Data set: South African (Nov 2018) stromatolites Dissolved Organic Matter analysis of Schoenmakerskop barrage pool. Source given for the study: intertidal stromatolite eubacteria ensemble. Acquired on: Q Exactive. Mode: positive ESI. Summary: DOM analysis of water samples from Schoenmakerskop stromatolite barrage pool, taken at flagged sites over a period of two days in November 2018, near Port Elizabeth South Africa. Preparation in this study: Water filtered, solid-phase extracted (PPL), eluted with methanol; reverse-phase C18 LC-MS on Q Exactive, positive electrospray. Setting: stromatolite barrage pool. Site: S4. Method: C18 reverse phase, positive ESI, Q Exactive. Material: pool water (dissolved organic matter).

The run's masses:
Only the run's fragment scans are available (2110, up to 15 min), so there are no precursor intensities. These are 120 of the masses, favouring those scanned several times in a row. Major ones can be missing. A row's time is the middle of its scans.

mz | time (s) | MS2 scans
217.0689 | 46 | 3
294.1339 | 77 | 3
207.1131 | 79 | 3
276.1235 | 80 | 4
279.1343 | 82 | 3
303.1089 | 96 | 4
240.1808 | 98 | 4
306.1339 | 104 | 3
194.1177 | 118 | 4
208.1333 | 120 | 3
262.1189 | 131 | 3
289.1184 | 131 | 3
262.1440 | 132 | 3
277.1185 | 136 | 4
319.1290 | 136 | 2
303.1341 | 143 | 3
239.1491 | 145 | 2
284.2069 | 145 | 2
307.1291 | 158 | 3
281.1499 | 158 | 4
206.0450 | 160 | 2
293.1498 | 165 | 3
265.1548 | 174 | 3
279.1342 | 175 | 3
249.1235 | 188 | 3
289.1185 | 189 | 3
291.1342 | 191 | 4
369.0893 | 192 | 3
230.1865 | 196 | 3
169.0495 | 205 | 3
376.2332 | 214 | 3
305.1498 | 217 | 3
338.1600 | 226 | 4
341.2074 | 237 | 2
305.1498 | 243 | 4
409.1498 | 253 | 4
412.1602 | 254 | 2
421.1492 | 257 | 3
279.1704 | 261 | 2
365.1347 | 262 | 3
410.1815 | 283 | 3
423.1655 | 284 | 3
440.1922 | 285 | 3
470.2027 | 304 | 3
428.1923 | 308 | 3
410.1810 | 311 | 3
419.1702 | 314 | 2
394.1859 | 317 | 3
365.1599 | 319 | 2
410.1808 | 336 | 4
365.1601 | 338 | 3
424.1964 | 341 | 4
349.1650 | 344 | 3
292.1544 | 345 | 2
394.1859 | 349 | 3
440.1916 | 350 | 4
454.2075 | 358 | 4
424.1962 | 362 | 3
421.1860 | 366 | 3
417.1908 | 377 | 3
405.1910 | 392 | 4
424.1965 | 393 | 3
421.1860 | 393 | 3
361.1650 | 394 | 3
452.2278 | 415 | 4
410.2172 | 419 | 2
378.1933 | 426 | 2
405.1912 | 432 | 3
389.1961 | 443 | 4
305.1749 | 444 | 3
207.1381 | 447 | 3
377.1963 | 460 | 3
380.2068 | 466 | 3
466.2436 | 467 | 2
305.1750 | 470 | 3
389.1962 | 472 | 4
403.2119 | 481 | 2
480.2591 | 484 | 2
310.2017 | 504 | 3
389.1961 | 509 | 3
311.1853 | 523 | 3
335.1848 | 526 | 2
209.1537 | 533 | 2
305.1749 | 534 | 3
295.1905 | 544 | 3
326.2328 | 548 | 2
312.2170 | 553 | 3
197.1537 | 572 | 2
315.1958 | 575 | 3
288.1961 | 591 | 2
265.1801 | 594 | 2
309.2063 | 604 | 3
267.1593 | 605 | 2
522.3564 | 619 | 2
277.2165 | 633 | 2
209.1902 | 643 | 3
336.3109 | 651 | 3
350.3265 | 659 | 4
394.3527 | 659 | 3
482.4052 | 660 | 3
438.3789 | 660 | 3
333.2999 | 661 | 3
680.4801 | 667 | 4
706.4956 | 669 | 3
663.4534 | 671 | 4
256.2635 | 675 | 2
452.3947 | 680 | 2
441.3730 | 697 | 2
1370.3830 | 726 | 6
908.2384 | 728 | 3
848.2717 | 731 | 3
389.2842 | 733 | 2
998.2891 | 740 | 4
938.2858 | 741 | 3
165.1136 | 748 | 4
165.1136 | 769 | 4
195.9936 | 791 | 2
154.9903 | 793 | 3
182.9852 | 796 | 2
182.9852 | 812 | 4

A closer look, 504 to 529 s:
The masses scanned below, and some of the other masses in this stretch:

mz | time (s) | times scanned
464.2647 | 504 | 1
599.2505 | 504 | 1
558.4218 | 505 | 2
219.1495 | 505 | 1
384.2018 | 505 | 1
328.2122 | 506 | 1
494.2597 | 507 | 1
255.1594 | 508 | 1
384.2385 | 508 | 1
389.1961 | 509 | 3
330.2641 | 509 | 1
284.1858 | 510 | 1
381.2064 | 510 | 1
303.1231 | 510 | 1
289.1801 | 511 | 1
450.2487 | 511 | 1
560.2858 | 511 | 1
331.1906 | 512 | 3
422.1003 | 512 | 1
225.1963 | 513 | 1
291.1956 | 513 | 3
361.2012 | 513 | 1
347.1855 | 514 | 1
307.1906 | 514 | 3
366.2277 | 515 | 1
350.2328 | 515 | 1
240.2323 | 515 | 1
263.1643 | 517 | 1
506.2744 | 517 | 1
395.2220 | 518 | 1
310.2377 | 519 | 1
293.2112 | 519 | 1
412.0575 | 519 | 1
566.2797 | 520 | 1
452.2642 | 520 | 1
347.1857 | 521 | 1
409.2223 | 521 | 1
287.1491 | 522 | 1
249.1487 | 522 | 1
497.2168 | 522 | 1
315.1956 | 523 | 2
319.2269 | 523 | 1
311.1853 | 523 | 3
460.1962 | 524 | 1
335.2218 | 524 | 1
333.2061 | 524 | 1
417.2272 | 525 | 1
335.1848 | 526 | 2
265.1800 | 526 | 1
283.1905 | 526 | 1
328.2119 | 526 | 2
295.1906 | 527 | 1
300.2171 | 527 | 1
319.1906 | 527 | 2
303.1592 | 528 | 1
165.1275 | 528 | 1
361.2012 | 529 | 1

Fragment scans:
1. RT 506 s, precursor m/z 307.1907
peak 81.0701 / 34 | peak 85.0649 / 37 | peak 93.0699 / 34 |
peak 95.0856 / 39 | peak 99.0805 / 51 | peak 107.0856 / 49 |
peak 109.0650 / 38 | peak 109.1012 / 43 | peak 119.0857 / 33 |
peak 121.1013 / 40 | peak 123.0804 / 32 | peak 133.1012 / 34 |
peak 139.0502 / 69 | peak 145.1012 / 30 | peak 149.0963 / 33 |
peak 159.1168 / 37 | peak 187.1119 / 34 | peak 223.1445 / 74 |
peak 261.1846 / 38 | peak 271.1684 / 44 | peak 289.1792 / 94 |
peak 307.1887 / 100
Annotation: Ion formula C18H27O4+; adduct and structure open.
Annotated peaks:
  81.0701 = C6H9+
  85.0649 = C5H9O+
  93.0699 = C7H9+
  95.0856 = C7H11+
  99.0805 = C6H11O+
  107.0856 = C8H11+
  109.0650 = C7H9O+
  109.1012 = C8H13+
  119.0857 = C9H11+
  145.1012 = C11H13+
  149.0963 = C10H13O+
  159.1168 = C12H15+
  187.1119 = C13H15O+
  261.1846 = C17H25O2+ (CH2O2 lost)
  271.1684 = C18H23O2+ (2 H2O lost)
  289.1792 = C18H25O3+ (H2O lost)
  307.1887 = C18H27O4+ (precursor)

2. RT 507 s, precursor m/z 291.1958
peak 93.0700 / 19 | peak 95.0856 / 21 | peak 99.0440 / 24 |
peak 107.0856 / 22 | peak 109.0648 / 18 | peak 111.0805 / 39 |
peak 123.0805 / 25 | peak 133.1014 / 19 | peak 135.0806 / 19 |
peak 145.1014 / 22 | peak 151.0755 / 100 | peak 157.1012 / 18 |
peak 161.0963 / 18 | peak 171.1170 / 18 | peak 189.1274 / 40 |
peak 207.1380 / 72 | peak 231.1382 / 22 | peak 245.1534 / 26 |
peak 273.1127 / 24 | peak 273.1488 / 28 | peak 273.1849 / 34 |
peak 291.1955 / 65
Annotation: Ion formula C18H27O3+; adduct and structure open.
Annotated peaks:
  93.0700 = C7H9+
  95.0856 = C7H11+
  99.0440 = C5H7O2+
  107.0856 = C8H11+
  109.0648 = C7H9O+
  111.0805 = C7H11O+
  145.1014 = C11H13+
  151.0755 = C9H11O2+
  157.1012 = C12H13+
  161.0963 = C11H13O+
  171.1170 = C13H15+
  189.1274 = C13H17O+
  207.1380 = C13H19O2+ (C5H8O lost)
  231.1382 = C15H19O2+ (C3H8O lost)
  245.1534 = C16H21O2+ (C2H6O lost)
  273.1849 = C18H25O2+ (H2O lost)
  291.1955 = C18H27O3+ (precursor)

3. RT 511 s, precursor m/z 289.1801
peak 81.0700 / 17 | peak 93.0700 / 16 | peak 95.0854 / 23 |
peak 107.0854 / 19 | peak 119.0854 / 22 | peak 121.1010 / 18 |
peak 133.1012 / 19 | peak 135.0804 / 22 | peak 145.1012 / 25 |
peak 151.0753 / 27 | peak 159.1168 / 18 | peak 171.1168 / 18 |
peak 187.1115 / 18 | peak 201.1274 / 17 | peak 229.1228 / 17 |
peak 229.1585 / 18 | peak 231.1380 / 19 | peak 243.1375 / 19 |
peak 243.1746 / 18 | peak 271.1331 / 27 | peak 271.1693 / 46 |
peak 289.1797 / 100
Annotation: Ion formula C18H25O3+; adduct and structure open.
Annotated peaks:
  81.0700 = C6H9+
  93.0700 = C7H9+
  95.0854 = C7H11+
  107.0854 = C8H11+
  119.0854 = C9H11+
  145.1012 = C11H13+
  151.0753 = C9H11O2+
  159.1168 = C12H15+
  171.1168 = C13H15+
  187.1115 = C13H15O+
  201.1274 = C14H17O+ (C4H8O2 lost)
  229.1228 = C15H17O2+ (C3H8O lost)
  229.1585 = C16H21O+ (C2H4O2 lost)
  231.1380 = C15H19O2+ (C3H6O lost)
  243.1375 = C16H19O2+ (C2H6O lost)
  243.1746 = C17H23O+ (CH2O2 lost)
  271.1693 = C18H23O2+ (H2O lost)
  289.1797 = C18H25O3+ (precursor)

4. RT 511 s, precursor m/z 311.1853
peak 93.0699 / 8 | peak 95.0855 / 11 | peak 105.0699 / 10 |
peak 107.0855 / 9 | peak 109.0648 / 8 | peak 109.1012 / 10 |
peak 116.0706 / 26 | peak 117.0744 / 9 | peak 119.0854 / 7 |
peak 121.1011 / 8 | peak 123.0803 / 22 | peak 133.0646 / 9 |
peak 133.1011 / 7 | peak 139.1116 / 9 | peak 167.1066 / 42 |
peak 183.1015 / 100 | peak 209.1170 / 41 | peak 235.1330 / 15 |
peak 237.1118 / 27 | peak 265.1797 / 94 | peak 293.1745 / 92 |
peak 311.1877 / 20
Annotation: Ion formula C17H27O5+; adduct and structure open.
Annotated peaks:
  93.0699 = C7H9+
  95.0855 = C7H11+
  105.0699 = C8H9+
  107.0855 = C8H11+
  109.0648 = C7H9O+
  109.1012 = C8H13+
  119.0854 = C9H11+
  133.0646 = C9H9O+
  139.1116 = C9H15O+
  167.1066 = C10H15O2+
  183.1015 = C10H15O3+
  209.1170 = C12H17O3+
  235.1330 = C14H19O3+ (C3H8O2 lost)
  237.1118 = C13H17O4+ (C4H10O lost)
  265.1797 = C16H25O3+ (CH2O2 lost)
  293.1745 = C17H25O4+ (H2O lost)
  311.1877 = C17H27O5+ (precursor)

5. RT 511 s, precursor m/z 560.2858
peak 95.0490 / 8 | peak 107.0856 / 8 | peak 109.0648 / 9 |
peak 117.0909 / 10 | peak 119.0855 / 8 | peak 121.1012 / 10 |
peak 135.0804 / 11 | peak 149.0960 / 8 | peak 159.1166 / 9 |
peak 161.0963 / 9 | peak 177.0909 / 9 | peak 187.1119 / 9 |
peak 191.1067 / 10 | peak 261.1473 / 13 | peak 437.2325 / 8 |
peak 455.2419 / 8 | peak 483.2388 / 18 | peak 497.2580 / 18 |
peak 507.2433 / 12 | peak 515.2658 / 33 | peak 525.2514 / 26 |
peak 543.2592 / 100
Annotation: Ion C30H42NO9+, likely [M+NH4]+ of C30H38O9; structure open.
Annotated peaks:
  95.0490 = C6H7O+
  107.0856 = C8H11+
  109.0648 = C7H9O+
  117.0909 = C6H13O2+
  119.0855 = C9H11+
  149.0960 = C10H13O+
  159.1166 = C12H15+
  161.0963 = C11H13O+
  177.0909 = C11H13O2+
  187.1119 = C13H15O+
  191.1067 = C12H15O2+
  437.2325 = C27H33O5+
  455.2419 = C27H35O6+
  483.2388 = C28H35O7+ (C2H7NO2 lost)
  515.2658 = C29H39O8+ (CH3NO lost)
  543.2592 = C30H39O9+ (NH3 lost)

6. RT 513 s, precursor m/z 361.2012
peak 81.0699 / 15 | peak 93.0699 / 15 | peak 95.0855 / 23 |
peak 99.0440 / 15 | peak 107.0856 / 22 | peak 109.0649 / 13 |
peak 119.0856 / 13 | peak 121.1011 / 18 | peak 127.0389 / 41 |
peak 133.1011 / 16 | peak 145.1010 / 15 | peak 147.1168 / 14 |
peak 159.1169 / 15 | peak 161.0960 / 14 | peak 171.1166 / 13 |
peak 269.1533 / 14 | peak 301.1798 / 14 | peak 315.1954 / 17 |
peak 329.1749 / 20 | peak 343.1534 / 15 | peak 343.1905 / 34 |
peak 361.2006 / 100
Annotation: Ion formula C21H29O5+; adduct and structure open.
Annotated peaks:
  81.0699 = C6H9+
  93.0699 = C7H9+
  95.0855 = C7H11+
  99.0440 = C5H7O2+
  107.0856 = C8H11+
  109.0649 = C7H9O+
  119.0856 = C9H11+
  127.0389 = C6H7O3+
  145.1010 = C11H13+
  147.1168 = C11H15+
  159.1169 = C12H15+
  161.0960 = C11H13O+
  171.1166 = C13H15+
  269.1533 = C18H21O2+ (C3H8O3 lost)
  301.1798 = C19H25O3+ (C2H4O2 lost)
  315.1954 = C20H27O3+ (CH2O2 lost)
  329.1749 = C20H25O4+ (CH4O lost)
  343.1905 = C21H27O4+ (H2O lost)
  361.2006 = C21H29O5+ (precursor)

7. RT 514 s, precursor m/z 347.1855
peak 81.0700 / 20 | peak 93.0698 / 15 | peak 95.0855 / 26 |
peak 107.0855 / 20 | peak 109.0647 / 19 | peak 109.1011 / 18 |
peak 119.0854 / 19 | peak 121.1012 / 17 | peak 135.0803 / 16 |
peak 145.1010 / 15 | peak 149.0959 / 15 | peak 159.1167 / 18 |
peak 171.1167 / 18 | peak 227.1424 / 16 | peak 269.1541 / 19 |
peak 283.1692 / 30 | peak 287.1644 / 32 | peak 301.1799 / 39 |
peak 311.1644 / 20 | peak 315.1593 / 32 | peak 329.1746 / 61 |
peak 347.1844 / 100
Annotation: Ion formula C20H27O5+; adduct and structure open.
Annotated peaks:
  81.0700 = C6H9+
  93.0698 = C7H9+
  95.0855 = C7H11+
  107.0855 = C8H11+
  109.0647 = C7H9O+
  109.1011 = C8H13+
  119.0854 = C9H11+
  145.1010 = C11H13+
  149.0959 = C10H13O+
  159.1167 = C12H15+
  171.1167 = C13H15+
  227.1424 = C16H19O+
  269.1541 = C18H21O2+ (C2H6O3 lost)
  283.1692 = C19H23O2+ (CH2O2 + H2O lost)
  287.1644 = C18H23O3+ (C2H4O2 lost)
  301.1799 = C19H25O3+ (CH2O2 lost)
  311.1644 = C20H23O3+ (2 H2O lost)
  315.1593 = C19H23O4+ (CH4O lost)
  329.1746 = C20H25O4+ (H2O lost)
  347.1844 = C20H27O5+ (precursor)

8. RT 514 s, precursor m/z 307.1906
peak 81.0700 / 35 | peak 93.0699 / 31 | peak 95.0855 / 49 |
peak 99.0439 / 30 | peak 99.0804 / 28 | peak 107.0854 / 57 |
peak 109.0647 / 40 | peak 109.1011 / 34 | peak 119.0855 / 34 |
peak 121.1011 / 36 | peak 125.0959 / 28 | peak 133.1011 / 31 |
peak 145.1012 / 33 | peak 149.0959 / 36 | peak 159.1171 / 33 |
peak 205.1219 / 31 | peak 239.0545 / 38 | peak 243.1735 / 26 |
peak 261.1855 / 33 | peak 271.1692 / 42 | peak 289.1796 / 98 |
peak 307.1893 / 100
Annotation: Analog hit: parthenolide | C=C1C(=O)OC2C1CCC(C)=CCCC1(C)OC21 | [M+H]+ | delta +58.0419 | +C3H6O. Ion C18H27O4+, neutral C18H26O4. The formula is firmer than the structure.
Annotated peaks:
  81.0700 = C6H9+
  93.0699 = C7H9+
  95.0855 = C7H11+
  107.0854 = C8H11+
  109.0647 = C7H9O+
  109.1011 = C8H13+
  119.0855 = C9H11+
  125.0959 = C8H13O+
  145.1012 = C11H13+
  149.0959 = C10H13O+
  159.1171 = C12H15+
  205.1219 = C13H17O2+
  243.1735 = C17H23O+ (CH2O2 + H2O lost)
  261.1855 = C17H25O2+ (CH2O2 lost)
  271.1692 = C18H23O2+ (2 H2O lost)
  289.1796 = C18H25O3+ (H2O lost)
  307.1893 = C18H27O4+ (precursor)

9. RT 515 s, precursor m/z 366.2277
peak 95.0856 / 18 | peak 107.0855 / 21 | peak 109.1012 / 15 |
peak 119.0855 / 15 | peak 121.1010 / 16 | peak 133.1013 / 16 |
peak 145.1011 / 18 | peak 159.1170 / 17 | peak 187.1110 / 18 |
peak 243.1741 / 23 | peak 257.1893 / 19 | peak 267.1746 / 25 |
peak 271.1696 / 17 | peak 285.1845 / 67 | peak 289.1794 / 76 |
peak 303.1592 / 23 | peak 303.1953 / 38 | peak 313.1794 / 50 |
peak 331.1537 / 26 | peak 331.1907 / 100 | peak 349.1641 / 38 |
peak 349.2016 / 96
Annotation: Ion C20H32NO5+, likely [M+NH4]+ of C20H28O5; structure open.
Annotated peaks:
  95.0856 = C7H11+
  107.0855 = C8H11+
  109.1012 = C8H13+
  119.0855 = C9H11+
  145.1011 = C11H13+
  159.1170 = C12H15+
  187.1110 = C13H15O+
  243.1741 = C17H23O+
  257.1893 = C18H25O+
  267.1746 = C19H23O+
  271.1696 = C18H23O2+
  285.1845 = C19H25O2+
  289.1794 = C18H25O3+ (C2H7NO2 lost)
  303.1592 = C18H23O4+
  303.1953 = C19H27O3+ (CH5NO2 lost)
  313.1794 = C20H25O3+ (2 H2O + NH3 lost)
  331.1907 = C20H27O4+ (H2O + NH3 lost)
  349.2016 = C20H29O5+ (NH3 lost)

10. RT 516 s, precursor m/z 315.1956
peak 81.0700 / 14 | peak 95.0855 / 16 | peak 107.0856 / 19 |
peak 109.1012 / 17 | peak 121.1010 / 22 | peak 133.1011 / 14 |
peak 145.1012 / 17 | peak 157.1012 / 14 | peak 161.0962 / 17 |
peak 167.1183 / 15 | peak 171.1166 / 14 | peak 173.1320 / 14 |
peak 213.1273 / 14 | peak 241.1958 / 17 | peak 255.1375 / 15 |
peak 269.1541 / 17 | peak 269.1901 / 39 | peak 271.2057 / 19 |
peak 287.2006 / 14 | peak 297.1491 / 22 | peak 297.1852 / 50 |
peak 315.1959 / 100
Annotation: Ion formula C20H27O3+; adduct and structure open.
Annotated peaks:
  81.0700 = C6H9+
  95.0855 = C7H11+
  107.0856 = C8H11+
  109.1012 = C8H13+
  145.1012 = C11H13+
  157.1012 = C12H13+
  161.0962 = C11H13O+
  171.1166 = C13H15+
  173.1320 = C13H17+
  213.1273 = C15H17O+
  241.1958 = C18H25+ (C2H2O3 lost)
  255.1375 = C17H19O2+ (C3H8O lost)
  269.1541 = C18H21O2+ (C2H6O lost)
  269.1901 = C19H25O+ (CH2O2 lost)
  271.2057 = C19H27O+ (CO2 lost)
  287.2006 = C19H27O2+ (CO lost)
  297.1852 = C20H25O2+ (H2O lost)
  315.1959 = C20H27O3+ (precursor)

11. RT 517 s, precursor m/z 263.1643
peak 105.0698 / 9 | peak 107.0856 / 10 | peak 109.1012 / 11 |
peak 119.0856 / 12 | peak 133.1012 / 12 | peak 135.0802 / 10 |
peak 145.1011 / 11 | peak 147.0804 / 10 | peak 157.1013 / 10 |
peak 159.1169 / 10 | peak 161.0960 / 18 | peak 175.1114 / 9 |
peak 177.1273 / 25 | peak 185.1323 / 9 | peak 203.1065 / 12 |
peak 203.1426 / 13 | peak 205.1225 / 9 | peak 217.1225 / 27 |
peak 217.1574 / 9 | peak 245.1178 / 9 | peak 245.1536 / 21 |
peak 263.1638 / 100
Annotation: Ion formula C16H23O3+; adduct and structure open.
Annotated peaks:
  105.0698 = C8H9+
  107.0856 = C8H11+
  109.1012 = C8H13+
  119.0856 = C9H11+
  145.1011 = C11H13+
  147.0804 = C10H11O+
  157.1013 = C12H13+
  159.1169 = C12H15+
  161.0960 = C11H13O+
  175.1114 = C12H15O+ (C4H8O2 lost)
  177.1273 = C12H17O+ (C4H6O2 lost)
  185.1323 = C14H17+ (C2H6O3 lost)
  203.1065 = C13H15O2+ (C3H8O lost)
  203.1426 = C14H19O+ (C2H4O2 lost)
  205.1225 = C13H17O2+ (C3H6O lost)
  217.1225 = C14H17O2+ (C2H6O lost)
  245.1536 = C16H21O2+ (H2O lost)
  263.1638 = C16H23O3+ (precursor)

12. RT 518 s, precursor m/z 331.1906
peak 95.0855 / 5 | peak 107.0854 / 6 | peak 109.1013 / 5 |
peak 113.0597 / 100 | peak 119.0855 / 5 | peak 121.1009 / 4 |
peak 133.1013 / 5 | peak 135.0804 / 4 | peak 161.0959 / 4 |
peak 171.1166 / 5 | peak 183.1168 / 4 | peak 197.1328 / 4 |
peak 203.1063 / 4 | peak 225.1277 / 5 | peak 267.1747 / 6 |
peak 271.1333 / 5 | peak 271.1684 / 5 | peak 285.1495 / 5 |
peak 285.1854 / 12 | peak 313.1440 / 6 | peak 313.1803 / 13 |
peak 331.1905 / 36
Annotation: Ion formula C20H27O4+; adduct and structure open.
Annotated peaks:
  95.0855 = C7H11+
  107.0854 = C8H11+
  109.1013 = C8H13+
  113.0597 = C6H9O2+
  119.0855 = C9H11+
  161.0959 = C11H13O+
  171.1166 = C13H15+
  183.1168 = C14H15+
  197.1328 = C15H17+
  203.1063 = C13H15O2+
  225.1277 = C16H17O+
  267.1747 = C19H23O+ (CH2O2 + H2O lost)
  271.1333 = C17H19O3+ (C3H8O lost)
  271.1684 = C18H23O2+ (C2H4O2 lost)
  285.1495 = C18H21O3+ (C2H6O lost)
  285.1854 = C19H25O2+ (CH2O2 lost)
  313.1803 = C20H25O3+ (H2O lost)
  331.1905 = C20H27O4+ (precursor)

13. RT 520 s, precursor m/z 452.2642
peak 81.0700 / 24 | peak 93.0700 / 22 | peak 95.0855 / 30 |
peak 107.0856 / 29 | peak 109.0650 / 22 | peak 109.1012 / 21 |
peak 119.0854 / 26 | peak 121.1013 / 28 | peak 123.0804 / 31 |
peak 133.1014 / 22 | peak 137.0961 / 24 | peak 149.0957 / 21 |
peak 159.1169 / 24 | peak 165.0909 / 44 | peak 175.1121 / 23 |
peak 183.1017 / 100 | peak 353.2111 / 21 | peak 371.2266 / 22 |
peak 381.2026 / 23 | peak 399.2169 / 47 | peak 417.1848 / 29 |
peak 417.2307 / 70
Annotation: Ion C24H38NO7+, likely [M+NH4]+ of C24H34O7; structure open.
Annotated peaks:
  81.0700 = C6H9+
  93.0700 = C7H9+
  95.0855 = C7H11+
  107.0856 = C8H11+
  109.0650 = C7H9O+
  109.1012 = C8H13+
  119.0854 = C9H11+
  137.0961 = C9H13O+
  149.0957 = C10H13O+
  159.1169 = C12H15+
  165.0909 = C10H13O2+
  175.1121 = C12H15O+
  183.1017 = C10H15O3+
  353.2111 = C23H29O3+
  399.2169 = C24H31O5+ (2 H2O + NH3 lost)

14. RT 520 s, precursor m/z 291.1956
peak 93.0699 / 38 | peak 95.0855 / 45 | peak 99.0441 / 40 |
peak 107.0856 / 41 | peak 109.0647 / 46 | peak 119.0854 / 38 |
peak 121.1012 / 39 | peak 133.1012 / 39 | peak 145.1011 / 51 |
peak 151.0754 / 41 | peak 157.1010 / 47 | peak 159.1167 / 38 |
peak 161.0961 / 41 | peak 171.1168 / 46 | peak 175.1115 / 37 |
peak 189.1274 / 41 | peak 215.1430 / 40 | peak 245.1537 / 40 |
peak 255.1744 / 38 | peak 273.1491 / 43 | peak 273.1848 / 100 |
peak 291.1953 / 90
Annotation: Ion formula C18H27O3+; adduct and structure open.
Annotated peaks:
  93.0699 = C7H9+
  95.0855 = C7H11+
  99.0441 = C5H7O2+
  107.0856 = C8H11+
  109.0647 = C7H9O+
  119.0854 = C9H11+
  145.1011 = C11H13+
  151.0754 = C9H11O2+
  157.1010 = C12H13+
  159.1167 = C12H15+
  161.0961 = C11H13O+
  171.1168 = C13H15+
  175.1115 = C12H15O+
  189.1274 = C13H17O+
  215.1430 = C15H19O+ (C3H8O2 lost)
  245.1537 = C16H21O2+ (C2H6O lost)
  255.1744 = C18H23O+ (2 H2O lost)
  273.1848 = C18H25O2+ (H2O lost)
  291.1953 = C18H27O3+ (precursor)

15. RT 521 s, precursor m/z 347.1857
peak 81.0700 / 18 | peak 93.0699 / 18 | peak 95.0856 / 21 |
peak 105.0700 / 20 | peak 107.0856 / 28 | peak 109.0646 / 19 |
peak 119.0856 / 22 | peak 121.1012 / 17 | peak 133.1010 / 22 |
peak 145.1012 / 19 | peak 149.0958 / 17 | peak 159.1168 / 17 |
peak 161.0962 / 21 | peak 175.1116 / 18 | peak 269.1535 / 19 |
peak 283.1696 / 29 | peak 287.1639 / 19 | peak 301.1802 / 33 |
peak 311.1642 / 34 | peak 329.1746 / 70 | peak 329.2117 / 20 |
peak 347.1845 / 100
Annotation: Ion formula C20H27O5+; adduct and structure open.
Annotated peaks:
  81.0700 = C6H9+
  93.0699 = C7H9+
  95.0856 = C7H11+
  105.0700 = C8H9+
  107.0856 = C8H11+
  109.0646 = C7H9O+
  119.0856 = C9H11+
  145.1012 = C11H13+
  149.0958 = C10H13O+
  159.1168 = C12H15+
  161.0962 = C11H13O+
  175.1116 = C12H15O+
  269.1535 = C18H21O2+ (C2H6O3 lost)
  283.1696 = C19H23O2+ (CH2O2 + H2O lost)
  287.1639 = C18H23O3+ (C2H4O2 lost)
  301.1802 = C19H25O3+ (CH2O2 lost)
  311.1642 = C20H23O3+ (2 H2O lost)
  329.1746 = C20H25O4+ (H2O lost)
  347.1845 = C20H27O5+ (precursor)

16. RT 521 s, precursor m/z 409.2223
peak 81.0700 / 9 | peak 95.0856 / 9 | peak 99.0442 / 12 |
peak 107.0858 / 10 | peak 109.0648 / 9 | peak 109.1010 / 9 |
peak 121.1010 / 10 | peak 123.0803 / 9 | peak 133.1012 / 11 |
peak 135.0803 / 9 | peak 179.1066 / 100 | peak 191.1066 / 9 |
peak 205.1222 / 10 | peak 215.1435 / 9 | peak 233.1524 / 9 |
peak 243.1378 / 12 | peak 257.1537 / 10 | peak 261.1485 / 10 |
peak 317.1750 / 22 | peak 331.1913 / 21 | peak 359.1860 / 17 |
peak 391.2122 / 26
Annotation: Ion formula C22H33O7+; adduct and structure open.
Annotated peaks:
  81.0700 = C6H9+
  95.0856 = C7H11+
  99.0442 = C5H7O2+
  107.0858 = C8H11+
  109.0648 = C7H9O+
  109.1010 = C8H13+
  179.1066 = C11H15O2+
  191.1066 = C12H15O2+
  205.1222 = C13H17O2+
  215.1435 = C15H19O+
  243.1378 = C16H19O2+
  257.1537 = C17H21O2+
  261.1485 = C16H21O3+
  317.1750 = C19H25O4+ (C3H8O3 lost)
  331.1913 = C20H27O4+ (C2H6O3 lost)
  359.1860 = C21H27O5+
  391.2122 = C22H31O6+ (H2O lost)

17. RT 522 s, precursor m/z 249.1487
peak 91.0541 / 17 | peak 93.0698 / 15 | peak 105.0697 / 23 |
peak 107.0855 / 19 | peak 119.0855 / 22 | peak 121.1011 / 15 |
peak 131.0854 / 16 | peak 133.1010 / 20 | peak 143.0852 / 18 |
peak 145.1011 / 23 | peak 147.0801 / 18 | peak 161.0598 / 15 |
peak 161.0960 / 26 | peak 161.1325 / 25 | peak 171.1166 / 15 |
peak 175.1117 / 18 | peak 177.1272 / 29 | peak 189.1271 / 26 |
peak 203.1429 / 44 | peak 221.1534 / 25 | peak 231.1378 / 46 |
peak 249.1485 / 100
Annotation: Ion formula C15H21O3+; adduct and structure open.
Annotated peaks:
  91.0541 = C7H7+
  93.0698 = C7H9+
  105.0697 = C8H9+
  107.0855 = C8H11+
  119.0855 = C9H11+
  131.0854 = C10H11+
  143.0852 = C11H11+
  145.1011 = C11H13+
  147.0801 = C10H11O+
  161.0598 = C10H9O2+ (C5H12O lost)
  161.0960 = C11H13O+ (C4H8O2 lost)
  161.1325 = C12H17+ (C3H4O3 lost)
  171.1166 = C13H15+ (C2H6O3 lost)
  175.1117 = C12H15O+ (C3H6O2 lost)
  177.1272 = C12H17O+ (C3H4O2 lost)
  189.1271 = C13H17O+ (C2H4O2 lost)
  203.1429 = C14H19O+ (CH2O2 lost)
  221.1534 = C14H21O2+ (CO lost)
  231.1378 = C15H19O2+ (H2O lost)
  249.1485 = C15H21O3+ (precursor)

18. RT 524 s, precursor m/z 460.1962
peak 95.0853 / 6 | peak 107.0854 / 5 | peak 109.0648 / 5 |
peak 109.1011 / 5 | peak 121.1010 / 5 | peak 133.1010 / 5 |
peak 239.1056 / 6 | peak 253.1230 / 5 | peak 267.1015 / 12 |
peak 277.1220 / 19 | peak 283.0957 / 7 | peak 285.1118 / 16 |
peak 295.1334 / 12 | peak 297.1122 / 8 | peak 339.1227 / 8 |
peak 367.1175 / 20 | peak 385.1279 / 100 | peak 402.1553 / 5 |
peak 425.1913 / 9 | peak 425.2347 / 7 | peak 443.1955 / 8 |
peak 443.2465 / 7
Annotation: Ion C24H30NO8+, likely [M+NH4]+ of C24H26O8; structure open.
Annotated peaks:
  95.0853 = C7H11+
  107.0854 = C8H11+
  109.0648 = C7H9O+
  109.1011 = C8H13+
  253.1230 = C17H17O2+
  267.1015 = C17H15O3+
  277.1220 = C19H17O2+
  283.0957 = C17H15O4+
  285.1118 = C17H17O4+
  295.1334 = C19H19O3+
  297.1122 = C18H17O4+
  339.1227 = C20H19O5+
  367.1175 = C21H19O6+
  385.1279 = C21H21O7+ (C3H9NO lost)
  402.1553 = C21H24NO7+ (C3H6O lost)
Ranked candidates for C24H26O8 [M+NH4]+:
  berkeleyacetal C, CC1OC2OC(=O)C3(C)CC4C5(CO5)C5=CC(=O)OC(C)(C)C5=CC(=O)C4(C)C(C1=O)C23 (0.10)
  not listed (0.90)

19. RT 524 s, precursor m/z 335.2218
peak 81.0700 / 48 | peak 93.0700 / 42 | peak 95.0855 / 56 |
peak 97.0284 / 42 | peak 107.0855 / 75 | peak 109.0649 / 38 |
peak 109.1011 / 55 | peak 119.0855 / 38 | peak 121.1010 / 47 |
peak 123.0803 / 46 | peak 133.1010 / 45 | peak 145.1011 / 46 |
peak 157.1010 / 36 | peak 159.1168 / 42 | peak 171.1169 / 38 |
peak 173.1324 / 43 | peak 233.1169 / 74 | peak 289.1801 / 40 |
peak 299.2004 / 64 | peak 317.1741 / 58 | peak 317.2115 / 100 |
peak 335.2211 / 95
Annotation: Ion formula C20H31O4+; adduct and structure open.
Annotated peaks:
  81.0700 = C6H9+
  93.0700 = C7H9+
  95.0855 = C7H11+
  97.0284 = C5H5O2+
  107.0855 = C8H11+
  109.0649 = C7H9O+
  109.1011 = C8H13+
  119.0855 = C9H11+
  145.1011 = C11H13+
  157.1010 = C12H13+
  159.1168 = C12H15+
  171.1169 = C13H15+
  173.1324 = C13H17+
  233.1169 = C14H17O3+
  289.1801 = C18H25O3+ (C2H6O lost)
  299.2004 = C20H27O2+ (2 H2O lost)
  317.2115 = C20H29O3+ (H2O lost)
  335.2211 = C20H31O4+ (precursor)

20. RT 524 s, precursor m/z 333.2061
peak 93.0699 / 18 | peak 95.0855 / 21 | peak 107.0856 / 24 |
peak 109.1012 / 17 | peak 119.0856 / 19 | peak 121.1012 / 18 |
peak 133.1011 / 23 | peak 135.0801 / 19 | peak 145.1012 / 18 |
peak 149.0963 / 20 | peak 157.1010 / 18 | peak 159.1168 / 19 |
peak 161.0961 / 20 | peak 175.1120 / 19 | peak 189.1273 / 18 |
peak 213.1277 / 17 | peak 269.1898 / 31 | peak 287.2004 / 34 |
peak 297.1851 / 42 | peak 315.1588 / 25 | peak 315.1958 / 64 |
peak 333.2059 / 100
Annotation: Ion formula C20H29O4+; adduct and structure open.
Annotated peaks:
  93.0699 = C7H9+
  95.0855 = C7H11+
  107.0856 = C8H11+
  109.1012 = C8H13+
  119.0856 = C9H11+
  145.1012 = C11H13+
  149.0963 = C10H13O+
  157.1010 = C12H13+
  159.1168 = C12H15+
  161.0961 = C11H13O+
  175.1120 = C12H15O+
  189.1273 = C13H17O+
  213.1277 = C15H17O+
  269.1898 = C19H25O+ (CH2O2 + H2O lost)
  287.2004 = C19H27O2+ (CH2O2 lost)
  297.1851 = C20H25O2+ (2 H2O lost)
  315.1958 = C20H27O3+ (H2O lost)
  333.2059 = C20H29O4+ (precursor)

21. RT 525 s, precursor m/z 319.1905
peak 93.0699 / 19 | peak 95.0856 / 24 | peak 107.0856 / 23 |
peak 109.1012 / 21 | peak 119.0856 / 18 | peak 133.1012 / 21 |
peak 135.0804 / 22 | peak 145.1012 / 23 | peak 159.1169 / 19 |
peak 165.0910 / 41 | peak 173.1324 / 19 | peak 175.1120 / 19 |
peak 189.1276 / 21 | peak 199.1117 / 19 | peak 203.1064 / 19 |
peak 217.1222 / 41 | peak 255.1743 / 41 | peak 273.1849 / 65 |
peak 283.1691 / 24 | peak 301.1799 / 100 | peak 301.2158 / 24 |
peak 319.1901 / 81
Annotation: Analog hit: parthenolide | C=C1C(=O)OC2C1CCC(C)=CCCC1(C)OC21 | [M+H]+ | delta +70.0419 | +C4H6O. Formula C19H26O4, [M+H]+. The scaffold is a hypothesis.
Annotated peaks:
  93.0699 = C7H9+
  95.0856 = C7H11+
  107.0856 = C8H11+
  109.1012 = C8H13+
  119.0856 = C9H11+
  145.1012 = C11H13+
  159.1169 = C12H15+
  175.1120 = C12H15O+
  189.1276 = C13H17O+
  199.1117 = C14H15O+
  203.1064 = C13H15O2+
  217.1222 = C14H17O2+
  255.1743 = C18H23O+ (CH2O2 + H2O lost)
  273.1849 = C18H25O2+ (CH2O2 lost)
  283.1691 = C19H23O2+ (2 H2O lost)
  301.1799 = C19H25O3+ (H2O lost)
  319.1901 = C19H27O4+ (precursor)

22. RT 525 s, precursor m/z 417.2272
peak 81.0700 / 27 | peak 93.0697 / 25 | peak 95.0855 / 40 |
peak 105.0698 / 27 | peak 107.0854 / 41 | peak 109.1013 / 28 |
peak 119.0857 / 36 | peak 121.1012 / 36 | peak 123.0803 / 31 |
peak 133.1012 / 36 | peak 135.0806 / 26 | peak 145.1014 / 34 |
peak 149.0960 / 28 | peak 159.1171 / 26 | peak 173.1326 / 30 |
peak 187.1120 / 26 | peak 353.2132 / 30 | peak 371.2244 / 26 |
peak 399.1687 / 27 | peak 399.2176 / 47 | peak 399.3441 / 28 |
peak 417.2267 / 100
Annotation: Ion formula C24H33O6+; adduct and structure open.
Annotated peaks:
  81.0700 = C6H9+
  93.0697 = C7H9+
  95.0855 = C7H11+
  105.0698 = C8H9+
  107.0854 = C8H11+
  109.1013 = C8H13+
  119.0857 = C9H11+
  145.1014 = C11H13+
  149.0960 = C10H13O+
  159.1171 = C12H15+
  173.1326 = C13H17+
  187.1120 = C13H15O+
  399.2176 = C24H31O5+ (H2O lost)
  417.2267 = C24H33O6+ (precursor)

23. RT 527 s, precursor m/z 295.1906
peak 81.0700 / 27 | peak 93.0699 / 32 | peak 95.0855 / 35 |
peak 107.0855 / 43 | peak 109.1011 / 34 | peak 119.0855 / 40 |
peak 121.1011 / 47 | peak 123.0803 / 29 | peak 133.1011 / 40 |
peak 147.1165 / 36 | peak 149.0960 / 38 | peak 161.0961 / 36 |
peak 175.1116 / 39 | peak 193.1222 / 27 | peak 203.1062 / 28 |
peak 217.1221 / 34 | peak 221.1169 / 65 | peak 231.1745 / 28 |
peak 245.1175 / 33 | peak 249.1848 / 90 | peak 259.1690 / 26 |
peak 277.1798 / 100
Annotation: Ion C17H27O4+, likely [M+H]+ of C17H26O4; structure open.
Annotated peaks:
  81.0700 = C6H9+
  93.0699 = C7H9+
  95.0855 = C7H11+
  107.0855 = C8H11+
  109.1011 = C8H13+
  119.0855 = C9H11+
  147.1165 = C11H15+
  149.0960 = C10H13O+
  161.0961 = C11H13O+
  175.1116 = C12H15O+
  193.1222 = C12H17O2+
  217.1221 = C14H17O2+
  221.1169 = C13H17O3+ (C4H10O lost)
  231.1745 = C16H23O+ (CH2O2 + H2O lost)
  249.1848 = C16H25O2+ (CH2O2 lost)
  259.1690 = C17H23O2+ (2 H2O lost)
  277.1798 = C17H25O3+ (H2O lost)

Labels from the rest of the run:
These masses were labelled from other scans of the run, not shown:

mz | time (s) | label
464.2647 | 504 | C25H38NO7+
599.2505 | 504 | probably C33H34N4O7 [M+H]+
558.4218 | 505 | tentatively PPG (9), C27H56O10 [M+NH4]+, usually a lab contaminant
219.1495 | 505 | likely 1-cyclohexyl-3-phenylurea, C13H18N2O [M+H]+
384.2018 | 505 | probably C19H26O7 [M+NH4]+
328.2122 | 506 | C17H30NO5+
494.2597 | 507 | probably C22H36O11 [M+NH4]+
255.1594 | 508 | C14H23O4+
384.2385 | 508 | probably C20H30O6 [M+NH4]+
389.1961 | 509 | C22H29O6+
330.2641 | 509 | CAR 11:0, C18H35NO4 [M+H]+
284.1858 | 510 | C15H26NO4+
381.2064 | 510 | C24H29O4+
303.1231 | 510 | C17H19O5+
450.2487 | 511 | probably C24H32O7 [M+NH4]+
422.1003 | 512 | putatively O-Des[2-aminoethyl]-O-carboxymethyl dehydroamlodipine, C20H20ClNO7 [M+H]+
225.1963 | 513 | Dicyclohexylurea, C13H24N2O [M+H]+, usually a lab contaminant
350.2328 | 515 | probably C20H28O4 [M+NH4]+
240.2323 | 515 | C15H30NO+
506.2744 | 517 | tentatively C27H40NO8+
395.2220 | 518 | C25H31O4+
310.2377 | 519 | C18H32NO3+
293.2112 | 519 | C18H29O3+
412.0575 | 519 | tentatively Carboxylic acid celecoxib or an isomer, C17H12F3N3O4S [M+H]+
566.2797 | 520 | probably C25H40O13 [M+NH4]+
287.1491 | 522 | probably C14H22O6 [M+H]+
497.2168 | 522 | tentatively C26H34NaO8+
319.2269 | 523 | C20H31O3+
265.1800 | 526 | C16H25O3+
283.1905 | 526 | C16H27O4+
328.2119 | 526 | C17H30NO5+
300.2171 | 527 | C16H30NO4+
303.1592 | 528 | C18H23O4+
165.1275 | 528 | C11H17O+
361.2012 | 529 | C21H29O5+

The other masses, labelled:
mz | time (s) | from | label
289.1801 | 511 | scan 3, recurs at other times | C18H25O3+ (perhaps background, or a peak's tail)
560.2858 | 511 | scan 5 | probably C30H38O9 [M+NH4]+
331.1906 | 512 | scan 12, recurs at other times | C20H27O4+ (perhaps background, or a peak's tail)
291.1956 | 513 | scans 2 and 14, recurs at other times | C18H27O3+ (perhaps background, or a peak's tail)
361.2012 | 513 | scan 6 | C21H29O5+
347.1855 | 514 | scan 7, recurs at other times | C20H27O5+ (perhaps background, or a peak's tail)
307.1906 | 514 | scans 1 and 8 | probably C18H26O4 [M+H]+
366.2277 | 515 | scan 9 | probably C20H28O5 [M+NH4]+
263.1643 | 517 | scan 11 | C16H23O3+
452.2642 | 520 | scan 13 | probably C24H34O7 [M+NH4]+
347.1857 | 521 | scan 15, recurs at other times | C20H27O5+ (perhaps background, or a peak's tail)
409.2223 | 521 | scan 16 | C22H33O7+
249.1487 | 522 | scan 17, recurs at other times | C15H21O3+ (perhaps background, or a peak's tail)
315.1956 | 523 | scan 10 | C20H27O3+
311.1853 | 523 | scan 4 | C17H27O5+
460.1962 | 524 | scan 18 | probably C24H26O8 [M+NH4]+
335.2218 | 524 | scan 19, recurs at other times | C20H31O4+ (perhaps background, or a peak's tail)
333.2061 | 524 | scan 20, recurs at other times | C20H29O4+ (perhaps background, or a peak's tail)
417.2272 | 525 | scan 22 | C24H33O6+
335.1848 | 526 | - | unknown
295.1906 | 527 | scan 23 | probably C17H26O4 [M+H]+
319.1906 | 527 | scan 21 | probably C19H26O4 [M+H]+